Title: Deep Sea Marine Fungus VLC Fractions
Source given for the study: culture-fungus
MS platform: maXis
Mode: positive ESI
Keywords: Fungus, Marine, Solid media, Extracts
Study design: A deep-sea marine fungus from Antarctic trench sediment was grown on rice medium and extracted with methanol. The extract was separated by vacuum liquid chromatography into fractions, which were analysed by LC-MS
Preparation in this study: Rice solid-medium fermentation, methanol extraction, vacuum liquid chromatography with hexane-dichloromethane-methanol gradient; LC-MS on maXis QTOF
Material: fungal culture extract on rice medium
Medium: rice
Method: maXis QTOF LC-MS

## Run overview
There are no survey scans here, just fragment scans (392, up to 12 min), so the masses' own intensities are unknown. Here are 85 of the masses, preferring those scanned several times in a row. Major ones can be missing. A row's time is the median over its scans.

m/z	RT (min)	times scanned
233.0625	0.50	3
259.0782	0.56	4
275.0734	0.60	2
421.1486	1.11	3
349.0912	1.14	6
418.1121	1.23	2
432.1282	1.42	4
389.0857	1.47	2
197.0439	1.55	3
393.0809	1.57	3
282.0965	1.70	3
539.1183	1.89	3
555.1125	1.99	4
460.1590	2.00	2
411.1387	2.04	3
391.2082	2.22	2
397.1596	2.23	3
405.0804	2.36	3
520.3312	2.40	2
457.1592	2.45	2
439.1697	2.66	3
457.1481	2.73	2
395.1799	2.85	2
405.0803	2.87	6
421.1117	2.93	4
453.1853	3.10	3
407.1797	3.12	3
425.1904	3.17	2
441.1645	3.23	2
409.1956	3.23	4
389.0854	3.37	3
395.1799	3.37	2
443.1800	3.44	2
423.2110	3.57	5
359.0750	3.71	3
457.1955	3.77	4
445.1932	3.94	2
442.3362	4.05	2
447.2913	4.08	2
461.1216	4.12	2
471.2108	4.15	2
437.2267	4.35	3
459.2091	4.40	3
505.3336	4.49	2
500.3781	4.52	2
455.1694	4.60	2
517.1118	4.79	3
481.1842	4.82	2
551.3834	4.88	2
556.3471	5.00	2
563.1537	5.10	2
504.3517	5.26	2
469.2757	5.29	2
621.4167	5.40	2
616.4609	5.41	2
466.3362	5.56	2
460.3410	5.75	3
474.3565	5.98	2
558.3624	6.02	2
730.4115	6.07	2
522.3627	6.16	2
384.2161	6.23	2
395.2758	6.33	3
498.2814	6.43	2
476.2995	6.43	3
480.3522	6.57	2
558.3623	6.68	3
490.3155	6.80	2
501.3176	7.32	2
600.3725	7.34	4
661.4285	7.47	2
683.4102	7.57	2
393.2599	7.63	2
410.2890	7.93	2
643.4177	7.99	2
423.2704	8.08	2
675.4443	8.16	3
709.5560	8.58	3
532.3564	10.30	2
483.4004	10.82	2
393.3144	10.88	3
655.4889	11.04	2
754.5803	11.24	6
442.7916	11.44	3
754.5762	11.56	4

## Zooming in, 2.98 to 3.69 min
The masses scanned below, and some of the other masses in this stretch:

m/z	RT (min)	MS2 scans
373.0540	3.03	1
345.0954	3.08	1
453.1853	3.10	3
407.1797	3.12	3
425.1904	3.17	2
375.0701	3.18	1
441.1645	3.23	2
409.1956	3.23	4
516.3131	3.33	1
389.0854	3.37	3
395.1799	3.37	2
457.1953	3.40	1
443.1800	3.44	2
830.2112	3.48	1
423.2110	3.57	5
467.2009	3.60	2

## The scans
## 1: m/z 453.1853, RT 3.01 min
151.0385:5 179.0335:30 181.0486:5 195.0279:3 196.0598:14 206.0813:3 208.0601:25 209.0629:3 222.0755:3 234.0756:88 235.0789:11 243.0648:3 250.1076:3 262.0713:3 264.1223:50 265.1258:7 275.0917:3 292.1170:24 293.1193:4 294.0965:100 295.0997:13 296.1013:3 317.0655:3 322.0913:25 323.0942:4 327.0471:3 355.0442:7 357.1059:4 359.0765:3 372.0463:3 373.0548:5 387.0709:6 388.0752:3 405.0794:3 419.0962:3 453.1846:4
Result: C21H29N2O9+; most likely C21H28N2O9 as [M+H]+. No structure assigned. Confidence 0.74. Class: Carboxylic acids and derivatives. This scan alone may not settle the call.
Annotated peaks:
- 453.1846 C21H29N2O9+ precursor
- 322.0913 C15H16NO7+ loss of C6H13NO2
- 294.0965 C14H16NO6+ loss of C7H13NO3
- 292.1170 C15H18NO5+ loss of C6H11NO4
- 264.1223 C14H18NO4+ loss of C7H11NO5
- 234.0756 C12H12NO4+
- 208.0601 C10H10NO4+
- 196.0598 C9H10NO4+
- 151.0385 C8H7O3+

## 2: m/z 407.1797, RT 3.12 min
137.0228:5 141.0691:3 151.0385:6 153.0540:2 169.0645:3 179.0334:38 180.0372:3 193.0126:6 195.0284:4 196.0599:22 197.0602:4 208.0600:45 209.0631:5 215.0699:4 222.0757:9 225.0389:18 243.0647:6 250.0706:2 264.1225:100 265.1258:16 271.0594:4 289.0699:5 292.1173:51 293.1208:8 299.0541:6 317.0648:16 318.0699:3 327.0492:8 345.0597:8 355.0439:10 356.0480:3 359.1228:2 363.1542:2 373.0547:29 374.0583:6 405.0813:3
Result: Likely metal adduct ion. Confidence 0.62.

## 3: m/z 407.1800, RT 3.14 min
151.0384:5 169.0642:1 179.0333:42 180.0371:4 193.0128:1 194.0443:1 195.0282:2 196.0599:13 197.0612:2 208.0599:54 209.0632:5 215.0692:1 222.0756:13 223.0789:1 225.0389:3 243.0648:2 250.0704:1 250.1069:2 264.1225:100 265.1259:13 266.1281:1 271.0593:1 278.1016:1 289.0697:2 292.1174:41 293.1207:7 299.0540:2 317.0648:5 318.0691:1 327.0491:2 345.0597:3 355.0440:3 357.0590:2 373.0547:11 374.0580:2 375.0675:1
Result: Likely metal adduct ion. Confidence 0.62.

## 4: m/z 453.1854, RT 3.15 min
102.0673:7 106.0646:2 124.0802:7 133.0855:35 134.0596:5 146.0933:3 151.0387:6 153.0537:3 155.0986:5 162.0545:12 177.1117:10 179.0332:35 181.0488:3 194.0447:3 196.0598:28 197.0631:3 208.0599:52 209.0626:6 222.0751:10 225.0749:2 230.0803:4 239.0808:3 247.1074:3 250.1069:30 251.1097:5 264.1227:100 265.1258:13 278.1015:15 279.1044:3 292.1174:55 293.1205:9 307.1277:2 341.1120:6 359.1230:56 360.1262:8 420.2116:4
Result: C21H29N2O9+; most likely C21H28N2O9 as [M+H]+. No structure assigned. Confidence 0.80. Class: Carboxylic acids and derivatives.
Annotated peaks:
- 359.1230 C18H19N2O6+
- 341.1120 C18H17N2O5+
- 292.1174 C15H18NO5+ loss of C6H11NO4
- 278.1015 C14H16NO5+ loss of C7H13NO4
- 264.1227 C14H18NO4+ loss of C7H11NO5
- 250.1069 C13H16NO4+
- 222.0751 C11H12NO4+
- 208.0599 C10H10NO4+
- 196.0598 C9H10NO4+
- 177.1117 C8H17O4+
- 162.0545 C9H8NO2+
- 151.0387 C8H7O3+
- 134.0596 C8H8NO+
- 133.0855 C6H13O3+

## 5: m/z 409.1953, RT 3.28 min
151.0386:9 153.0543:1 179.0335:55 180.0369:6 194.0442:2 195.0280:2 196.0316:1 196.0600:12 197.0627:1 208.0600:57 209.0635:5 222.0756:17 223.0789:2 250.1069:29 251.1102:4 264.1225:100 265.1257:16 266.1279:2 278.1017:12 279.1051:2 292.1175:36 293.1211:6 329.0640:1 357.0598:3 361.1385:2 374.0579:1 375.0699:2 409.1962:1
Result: C20H29N2O7+; most likely C20H28N2O7 as [M+H]+. No structure assigned. Confidence 0.95. Class: Carboxylic acids and derivatives.
Annotated peaks:
- 409.1962 C20H29N2O7+ precursor
- 292.1175 C15H18NO5+ loss of C5H11NO2
- 278.1017 C14H16NO5+ loss of C6H13NO2
- 264.1225 C14H18NO4+ loss of C6H11NO3
- 250.1069 C13H16NO4+ loss of C7H13NO3
- 222.0756 C11H12NO4+ loss of C9H17NO3
- 208.0600 C10H10NO4+
- 196.0600 C9H10NO4+
- 151.0386 C8H7O3+
Candidates for C20H28N2O7 [M+H]+, with the chance of each:
- 0.16 Cc1c(O)c(O)c(O)c2c1C(=O)N(C(CC(C)C)C(=O)NC(C(=O)O)C(C)C)C2 (in silico)
- 0.04 Cc1c(O)c(O)c(O)c2c1CN(C(CC(C)C)C(=O)NC(C(=O)O)C(C)C)C2=O (in silico)
- 0.80 other

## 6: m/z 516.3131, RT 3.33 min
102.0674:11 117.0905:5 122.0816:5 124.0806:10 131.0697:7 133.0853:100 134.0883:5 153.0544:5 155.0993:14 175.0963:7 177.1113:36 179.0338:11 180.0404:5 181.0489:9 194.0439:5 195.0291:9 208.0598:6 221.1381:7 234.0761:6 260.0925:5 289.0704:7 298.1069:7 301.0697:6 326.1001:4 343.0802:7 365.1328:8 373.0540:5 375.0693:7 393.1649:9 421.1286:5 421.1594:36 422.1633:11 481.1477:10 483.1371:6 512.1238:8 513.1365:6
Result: Fragments with one fitting formula: 133.0853 C6H13O3+, 131.0697 C6H11O3+.

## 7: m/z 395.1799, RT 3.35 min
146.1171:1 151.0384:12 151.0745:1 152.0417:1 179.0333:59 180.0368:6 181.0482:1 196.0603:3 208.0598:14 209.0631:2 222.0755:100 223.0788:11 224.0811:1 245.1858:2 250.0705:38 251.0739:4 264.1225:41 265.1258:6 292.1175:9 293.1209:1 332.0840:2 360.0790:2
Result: C19H27N2O7+; most likely C19H26N2O7 as [M+H]+. No structure assigned. Confidence 0.94. Class: Carboxylic acids and derivatives.
Annotated peaks:
- 292.1175 C15H18NO5+ loss of C4H9NO2
- 264.1225 C14H18NO4+ loss of C5H9NO3
- 250.0705 C12H12NO5+ loss of C7H15NO2
- 222.0755 C11H12NO4+ loss of C8H15NO3
- 208.0598 C10H10NO4+ loss of C9H17NO3
- 151.0384 C8H7O3+

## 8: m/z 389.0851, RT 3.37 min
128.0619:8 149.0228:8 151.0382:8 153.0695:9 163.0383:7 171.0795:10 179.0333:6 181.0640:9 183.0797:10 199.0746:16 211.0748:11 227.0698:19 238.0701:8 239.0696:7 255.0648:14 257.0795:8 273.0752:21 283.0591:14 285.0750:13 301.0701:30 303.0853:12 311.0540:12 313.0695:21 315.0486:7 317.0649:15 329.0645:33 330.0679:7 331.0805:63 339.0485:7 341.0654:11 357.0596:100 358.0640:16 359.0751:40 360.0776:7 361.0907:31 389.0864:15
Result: Ion formula C19H17O9+; adduct and structure open. Confidence 0.99.
Annotated peaks:
- 389.0864 C19H17O9+ precursor
- 361.0907 C18H17O8+ loss of CO
- 359.0751 C18H15O8+ loss of CH2O
- 357.0596 C18H13O8+ loss of CH4O
- 341.0654 C18H13O7+ loss of CH4O2
- 339.0485 C18H11O7+
- 331.0805 C17H15O7+ loss of C2H2O2
- 329.0645 C17H13O7+ loss of C2H4O2
- 317.0649 C16H13O7+ loss of C3H4O2
- 315.0486 C16H11O7+ loss of C3H6O2
- 313.0695 C17H13O6+ loss of C2H4O3
- 311.0540 C17H11O6+ loss of C2H6O3
- 303.0853 C16H15O6+ loss of C3H2O3
- 301.0701 C16H13O6+ loss of C3H4O3
- 285.0750 C16H13O5+ loss of C3H4O4
- 283.0591 C16H11O5+ loss of C3H6O4
- 273.0752 C15H13O5+ loss of C4H4O4
- 257.0795 C15H13O4+ loss of C4H4O5
- 255.0648 C15H11O4+ loss of C4H6O5
- 239.0696 C15H11O3+ loss of C4H6O6
- 227.0698 C14H11O3+ loss of C5H6O6
- 211.0748 C14H11O2+ loss of C5H6O7
- 199.0746 C13H11O2+ loss of C6H6O7
- 183.0797 C13H11O+
- 171.0795 C12H11O+
- 163.0383 C9H7O3+
- 153.0695 C12H9+
- 151.0382 C8H7O3+
- 149.0228 C8H5O3+

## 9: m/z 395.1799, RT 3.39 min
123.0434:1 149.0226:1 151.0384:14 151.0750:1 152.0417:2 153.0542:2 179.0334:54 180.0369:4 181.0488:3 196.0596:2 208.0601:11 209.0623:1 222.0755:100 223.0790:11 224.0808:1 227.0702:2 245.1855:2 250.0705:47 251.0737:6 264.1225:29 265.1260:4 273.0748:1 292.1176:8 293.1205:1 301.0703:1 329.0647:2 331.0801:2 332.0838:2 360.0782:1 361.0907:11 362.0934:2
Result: C19H27N2O7+; most likely C19H26N2O7 as [M+H]+. No structure assigned. Confidence 0.94. Class: Carboxylic acids and derivatives.
Annotated peaks:
- 292.1176 C15H18NO5+ loss of C4H9NO2
- 264.1225 C14H18NO4+ loss of C5H9NO3
- 250.0705 C12H12NO5+ loss of C7H15NO2
- 222.0755 C11H12NO4+ loss of C8H15NO3
- 208.0601 C10H10NO4+ loss of C9H17NO3
- 151.0384 C8H7O3+

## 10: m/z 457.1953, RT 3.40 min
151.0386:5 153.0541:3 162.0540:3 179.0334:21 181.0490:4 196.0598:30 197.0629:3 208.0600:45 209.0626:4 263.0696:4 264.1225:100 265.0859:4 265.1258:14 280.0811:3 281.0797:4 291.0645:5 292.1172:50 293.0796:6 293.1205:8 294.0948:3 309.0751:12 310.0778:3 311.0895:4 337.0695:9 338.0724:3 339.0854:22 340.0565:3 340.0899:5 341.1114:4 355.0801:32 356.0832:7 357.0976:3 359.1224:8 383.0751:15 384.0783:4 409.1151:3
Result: Best ion formula, uncertain: C24H29N2O7+. Confidence 0.56.
Annotated peaks:
- 359.1224 C18H19N2O6+ loss of C6H10O
- 355.0801 C19H15O7+ loss of C5H14N2
- 341.1114 C18H17N2O5+ loss of C6H12O2
- 339.0854 C19H15O6+ loss of C5H14N2O
- 309.0751 C18H13O5+ loss of C6H16N2O2
- 293.0796 C18H13O4+ loss of C6H16N2O3
- 292.1172 C15H18NO5+ loss of C9H11NO2
- 264.1225 C14H18NO4+ loss of C10H11NO3
- 208.0600 C10H10NO4+
- 196.0598 C9H10NO4+
- 151.0386 C8H7O3+

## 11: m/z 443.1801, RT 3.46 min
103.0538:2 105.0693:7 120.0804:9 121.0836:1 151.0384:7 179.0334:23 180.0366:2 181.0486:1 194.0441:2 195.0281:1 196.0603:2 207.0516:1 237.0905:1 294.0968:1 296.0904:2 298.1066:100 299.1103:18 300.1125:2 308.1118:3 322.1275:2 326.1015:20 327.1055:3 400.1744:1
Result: C23H27N2O7+; most likely C23H26N2O7 as [M+H]+. No structure assigned. Confidence 0.94. Class: Carboxylic acids and derivatives.
Annotated peaks:
- 326.1015 C18H16NO5+ loss of C5H11NO2
- 298.1066 C17H16NO4+ loss of C6H11NO3
- 151.0384 C8H7O3+
- 120.0804 C8H10N+
- 105.0693 C8H9+

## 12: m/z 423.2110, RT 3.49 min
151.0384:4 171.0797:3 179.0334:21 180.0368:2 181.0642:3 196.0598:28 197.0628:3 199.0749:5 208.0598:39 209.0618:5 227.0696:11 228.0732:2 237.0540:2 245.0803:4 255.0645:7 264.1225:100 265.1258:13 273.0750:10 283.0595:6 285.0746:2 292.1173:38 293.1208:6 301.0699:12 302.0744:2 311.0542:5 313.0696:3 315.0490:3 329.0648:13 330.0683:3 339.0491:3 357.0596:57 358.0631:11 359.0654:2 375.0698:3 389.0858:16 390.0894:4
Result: C21H31N2O7+; most likely C21H30N2O7 as [M+H]+. No structure assigned. Confidence 0.99. Class: Carboxylic acids and derivatives.
Annotated peaks:
- 292.1173 C15H18NO5+ loss of C6H13NO2
- 264.1225 C14H18NO4+ loss of C7H13NO3
- 227.0696 C14H11O3+
- 208.0598 C10H10NO4+
- 199.0749 C13H11O2+
- 196.0598 C9H10NO4+

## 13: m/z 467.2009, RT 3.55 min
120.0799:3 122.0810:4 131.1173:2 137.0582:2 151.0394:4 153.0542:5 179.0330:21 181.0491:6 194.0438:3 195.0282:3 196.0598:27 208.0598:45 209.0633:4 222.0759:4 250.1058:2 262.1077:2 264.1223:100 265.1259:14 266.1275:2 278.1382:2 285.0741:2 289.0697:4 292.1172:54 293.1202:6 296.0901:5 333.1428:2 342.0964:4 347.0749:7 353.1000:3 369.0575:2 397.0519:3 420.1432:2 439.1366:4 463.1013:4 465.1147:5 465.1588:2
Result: Neutral losses: C8H13NO5 to 264.1223. Fragments with one fitting formula: 153.0542 C8H9O3+.

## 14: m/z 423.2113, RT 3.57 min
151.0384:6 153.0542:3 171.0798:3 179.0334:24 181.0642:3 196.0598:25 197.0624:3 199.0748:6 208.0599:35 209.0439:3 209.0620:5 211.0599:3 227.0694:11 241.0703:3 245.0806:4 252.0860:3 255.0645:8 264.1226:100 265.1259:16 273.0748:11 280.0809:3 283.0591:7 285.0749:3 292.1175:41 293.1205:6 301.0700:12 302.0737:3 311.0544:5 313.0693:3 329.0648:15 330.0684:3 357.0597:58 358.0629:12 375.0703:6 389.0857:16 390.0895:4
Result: C21H31N2O7+; most likely C21H30N2O7 as [M+H]+. No structure assigned. Confidence 0.99. Class: Carboxylic acids and derivatives.
Annotated peaks:
- 292.1175 C15H18NO5+ loss of C6H13NO2
- 264.1226 C14H18NO4+ loss of C7H13NO3
- 245.0806 C14H13O4+ loss of C7H18N2O3
- 227.0694 C14H11O3+
- 208.0599 C10H10NO4+
- 199.0748 C13H11O2+
- 196.0598 C9H10NO4+
- 151.0384 C8H7O3+

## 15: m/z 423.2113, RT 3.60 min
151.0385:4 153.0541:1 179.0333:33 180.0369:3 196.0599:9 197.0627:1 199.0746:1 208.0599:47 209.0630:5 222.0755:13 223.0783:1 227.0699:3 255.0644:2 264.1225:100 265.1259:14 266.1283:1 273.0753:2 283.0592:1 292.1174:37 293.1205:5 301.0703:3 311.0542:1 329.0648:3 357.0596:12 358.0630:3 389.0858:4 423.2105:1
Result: C21H31N2O7+; most likely C21H30N2O7 as [M+H]+. No structure assigned. Confidence 0.99. Class: Carboxylic acids and derivatives.
Annotated peaks:
- 423.2105 C21H31N2O7+ precursor
- 292.1174 C15H18NO5+ loss of C6H13NO2
- 264.1225 C14H18NO4+ loss of C7H13NO3
- 222.0755 C11H12NO4+
- 208.0599 C10H10NO4+
- 196.0599 C9H10NO4+

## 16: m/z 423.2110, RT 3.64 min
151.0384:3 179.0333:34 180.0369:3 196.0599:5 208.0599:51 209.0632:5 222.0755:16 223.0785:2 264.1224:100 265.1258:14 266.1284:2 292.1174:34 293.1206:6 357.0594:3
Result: C21H31N2O7+; most likely C21H30N2O7 as [M+H]+. No structure assigned. Confidence 0.97. Class: Carboxylic acids and derivatives.
Annotated peaks:
- 292.1174 C15H18NO5+ loss of C6H13NO2
- 264.1224 C14H18NO4+ loss of C7H13NO3
- 222.0755 C11H12NO4+
- 208.0599 C10H10NO4+
- 196.0599 C9H10NO4+

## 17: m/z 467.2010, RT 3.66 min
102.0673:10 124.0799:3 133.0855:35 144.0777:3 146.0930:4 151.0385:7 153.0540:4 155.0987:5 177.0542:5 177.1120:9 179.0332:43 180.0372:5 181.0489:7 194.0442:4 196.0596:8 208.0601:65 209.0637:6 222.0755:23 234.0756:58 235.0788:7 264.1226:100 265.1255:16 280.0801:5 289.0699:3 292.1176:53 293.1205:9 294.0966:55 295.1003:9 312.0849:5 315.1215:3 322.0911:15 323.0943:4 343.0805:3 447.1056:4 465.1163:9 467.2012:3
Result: Neutral losses: C8H13NO5 to 264.1226. Fragments with one fitting formula: 133.0855 C6H13O3+.

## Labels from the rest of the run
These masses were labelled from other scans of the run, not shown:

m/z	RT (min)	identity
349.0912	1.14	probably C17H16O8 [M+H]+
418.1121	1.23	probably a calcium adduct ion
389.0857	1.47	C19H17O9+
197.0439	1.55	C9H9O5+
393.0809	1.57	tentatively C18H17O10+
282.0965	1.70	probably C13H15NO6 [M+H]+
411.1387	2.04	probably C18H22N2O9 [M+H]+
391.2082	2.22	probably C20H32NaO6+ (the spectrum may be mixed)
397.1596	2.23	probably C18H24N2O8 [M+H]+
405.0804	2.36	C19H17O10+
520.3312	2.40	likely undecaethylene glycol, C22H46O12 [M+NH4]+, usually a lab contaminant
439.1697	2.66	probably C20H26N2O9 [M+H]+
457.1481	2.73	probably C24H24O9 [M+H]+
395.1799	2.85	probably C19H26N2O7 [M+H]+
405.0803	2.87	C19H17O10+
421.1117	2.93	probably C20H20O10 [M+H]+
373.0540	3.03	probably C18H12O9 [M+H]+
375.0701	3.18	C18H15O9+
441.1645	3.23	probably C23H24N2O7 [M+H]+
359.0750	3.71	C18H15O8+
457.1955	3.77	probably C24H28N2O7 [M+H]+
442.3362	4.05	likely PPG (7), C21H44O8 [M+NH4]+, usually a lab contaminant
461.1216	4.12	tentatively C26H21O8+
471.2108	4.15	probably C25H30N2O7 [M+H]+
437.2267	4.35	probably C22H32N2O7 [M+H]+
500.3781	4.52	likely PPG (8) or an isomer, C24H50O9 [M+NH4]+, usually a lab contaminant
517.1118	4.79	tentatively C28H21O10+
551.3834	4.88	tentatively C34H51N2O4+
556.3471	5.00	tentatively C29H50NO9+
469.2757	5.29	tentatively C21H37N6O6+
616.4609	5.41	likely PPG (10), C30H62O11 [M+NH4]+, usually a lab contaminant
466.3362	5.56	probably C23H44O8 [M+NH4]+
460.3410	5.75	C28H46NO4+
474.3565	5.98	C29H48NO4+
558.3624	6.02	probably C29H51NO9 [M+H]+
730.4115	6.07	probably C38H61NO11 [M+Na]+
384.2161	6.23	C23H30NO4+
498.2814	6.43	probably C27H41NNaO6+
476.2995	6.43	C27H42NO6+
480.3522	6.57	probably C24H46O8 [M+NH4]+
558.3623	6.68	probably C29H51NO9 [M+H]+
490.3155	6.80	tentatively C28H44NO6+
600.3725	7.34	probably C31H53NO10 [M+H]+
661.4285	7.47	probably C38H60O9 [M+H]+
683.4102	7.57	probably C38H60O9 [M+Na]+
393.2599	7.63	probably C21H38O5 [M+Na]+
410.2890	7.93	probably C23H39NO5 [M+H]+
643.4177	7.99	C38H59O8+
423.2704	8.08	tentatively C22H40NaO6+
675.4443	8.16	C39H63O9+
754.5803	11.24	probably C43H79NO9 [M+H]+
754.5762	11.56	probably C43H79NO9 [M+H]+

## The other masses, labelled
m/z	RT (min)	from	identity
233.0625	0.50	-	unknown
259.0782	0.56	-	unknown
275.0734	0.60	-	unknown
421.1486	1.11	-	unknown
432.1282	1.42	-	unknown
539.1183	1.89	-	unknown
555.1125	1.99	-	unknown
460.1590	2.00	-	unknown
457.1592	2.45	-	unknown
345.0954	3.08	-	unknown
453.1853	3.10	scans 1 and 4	probably C21H28N2O9 [M+H]+
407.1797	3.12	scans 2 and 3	probably a metal adduct ion
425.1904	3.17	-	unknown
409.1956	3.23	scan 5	probably C20H28N2O7 [M+H]+
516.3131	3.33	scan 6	unknown
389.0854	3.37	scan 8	C19H17O9+
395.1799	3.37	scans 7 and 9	probably C19H26N2O7 [M+H]+
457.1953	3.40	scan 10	tentatively C24H29N2O7+
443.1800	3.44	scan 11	probably C23H26N2O7 [M+H]+
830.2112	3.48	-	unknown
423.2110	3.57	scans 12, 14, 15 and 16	probably C21H30N2O7 [M+H]+
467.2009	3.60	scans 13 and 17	unknown
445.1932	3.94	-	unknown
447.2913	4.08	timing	probably [M+Na]+ of the molecule that gives 442.3362 (likely PPG (7)), usually a lab contaminant
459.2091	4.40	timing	probably [M+Na]+ of the molecule that gives 437.2267 (C22H32N2O7)
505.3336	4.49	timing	probably [M+Na]+ of the molecule that gives 500.3781 (likely PPG (8) or an isomer), usually a lab contaminant
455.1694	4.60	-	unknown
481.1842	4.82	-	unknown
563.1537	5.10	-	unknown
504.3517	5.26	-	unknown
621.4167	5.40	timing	probably [M+Na]+ of the molecule that gives 616.4609 (likely PPG (10)), usually a lab contaminant
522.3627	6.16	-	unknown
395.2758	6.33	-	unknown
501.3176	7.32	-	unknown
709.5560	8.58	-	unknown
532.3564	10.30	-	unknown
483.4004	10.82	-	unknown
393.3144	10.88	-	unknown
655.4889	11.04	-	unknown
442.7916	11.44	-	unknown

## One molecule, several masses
- At 4.05 min, 2 masses probably come from one molecule, likely PPG (7) (C21H44O8), usually a lab contaminant: 442.3362 [M+NH4]+ and 447.2913 [M+Na]+.
- At 4.35 min, 2 masses probably come from one molecule, C22H32N2O7: 437.2267 [M+H]+ and 459.2091 [M+Na]+.
- At 4.52 min, 2 masses probably come from one molecule, likely PPG (8) or an isomer (C24H50O9), usually a lab contaminant: 500.3781 [M+NH4]+ and 505.3336 [M+Na]+.
- At 5.41 min, 2 masses probably come from one molecule, likely PPG (10) (C30H62O11), usually a lab contaminant: 616.4609 [M+NH4]+ and 621.4167 [M+Na]+.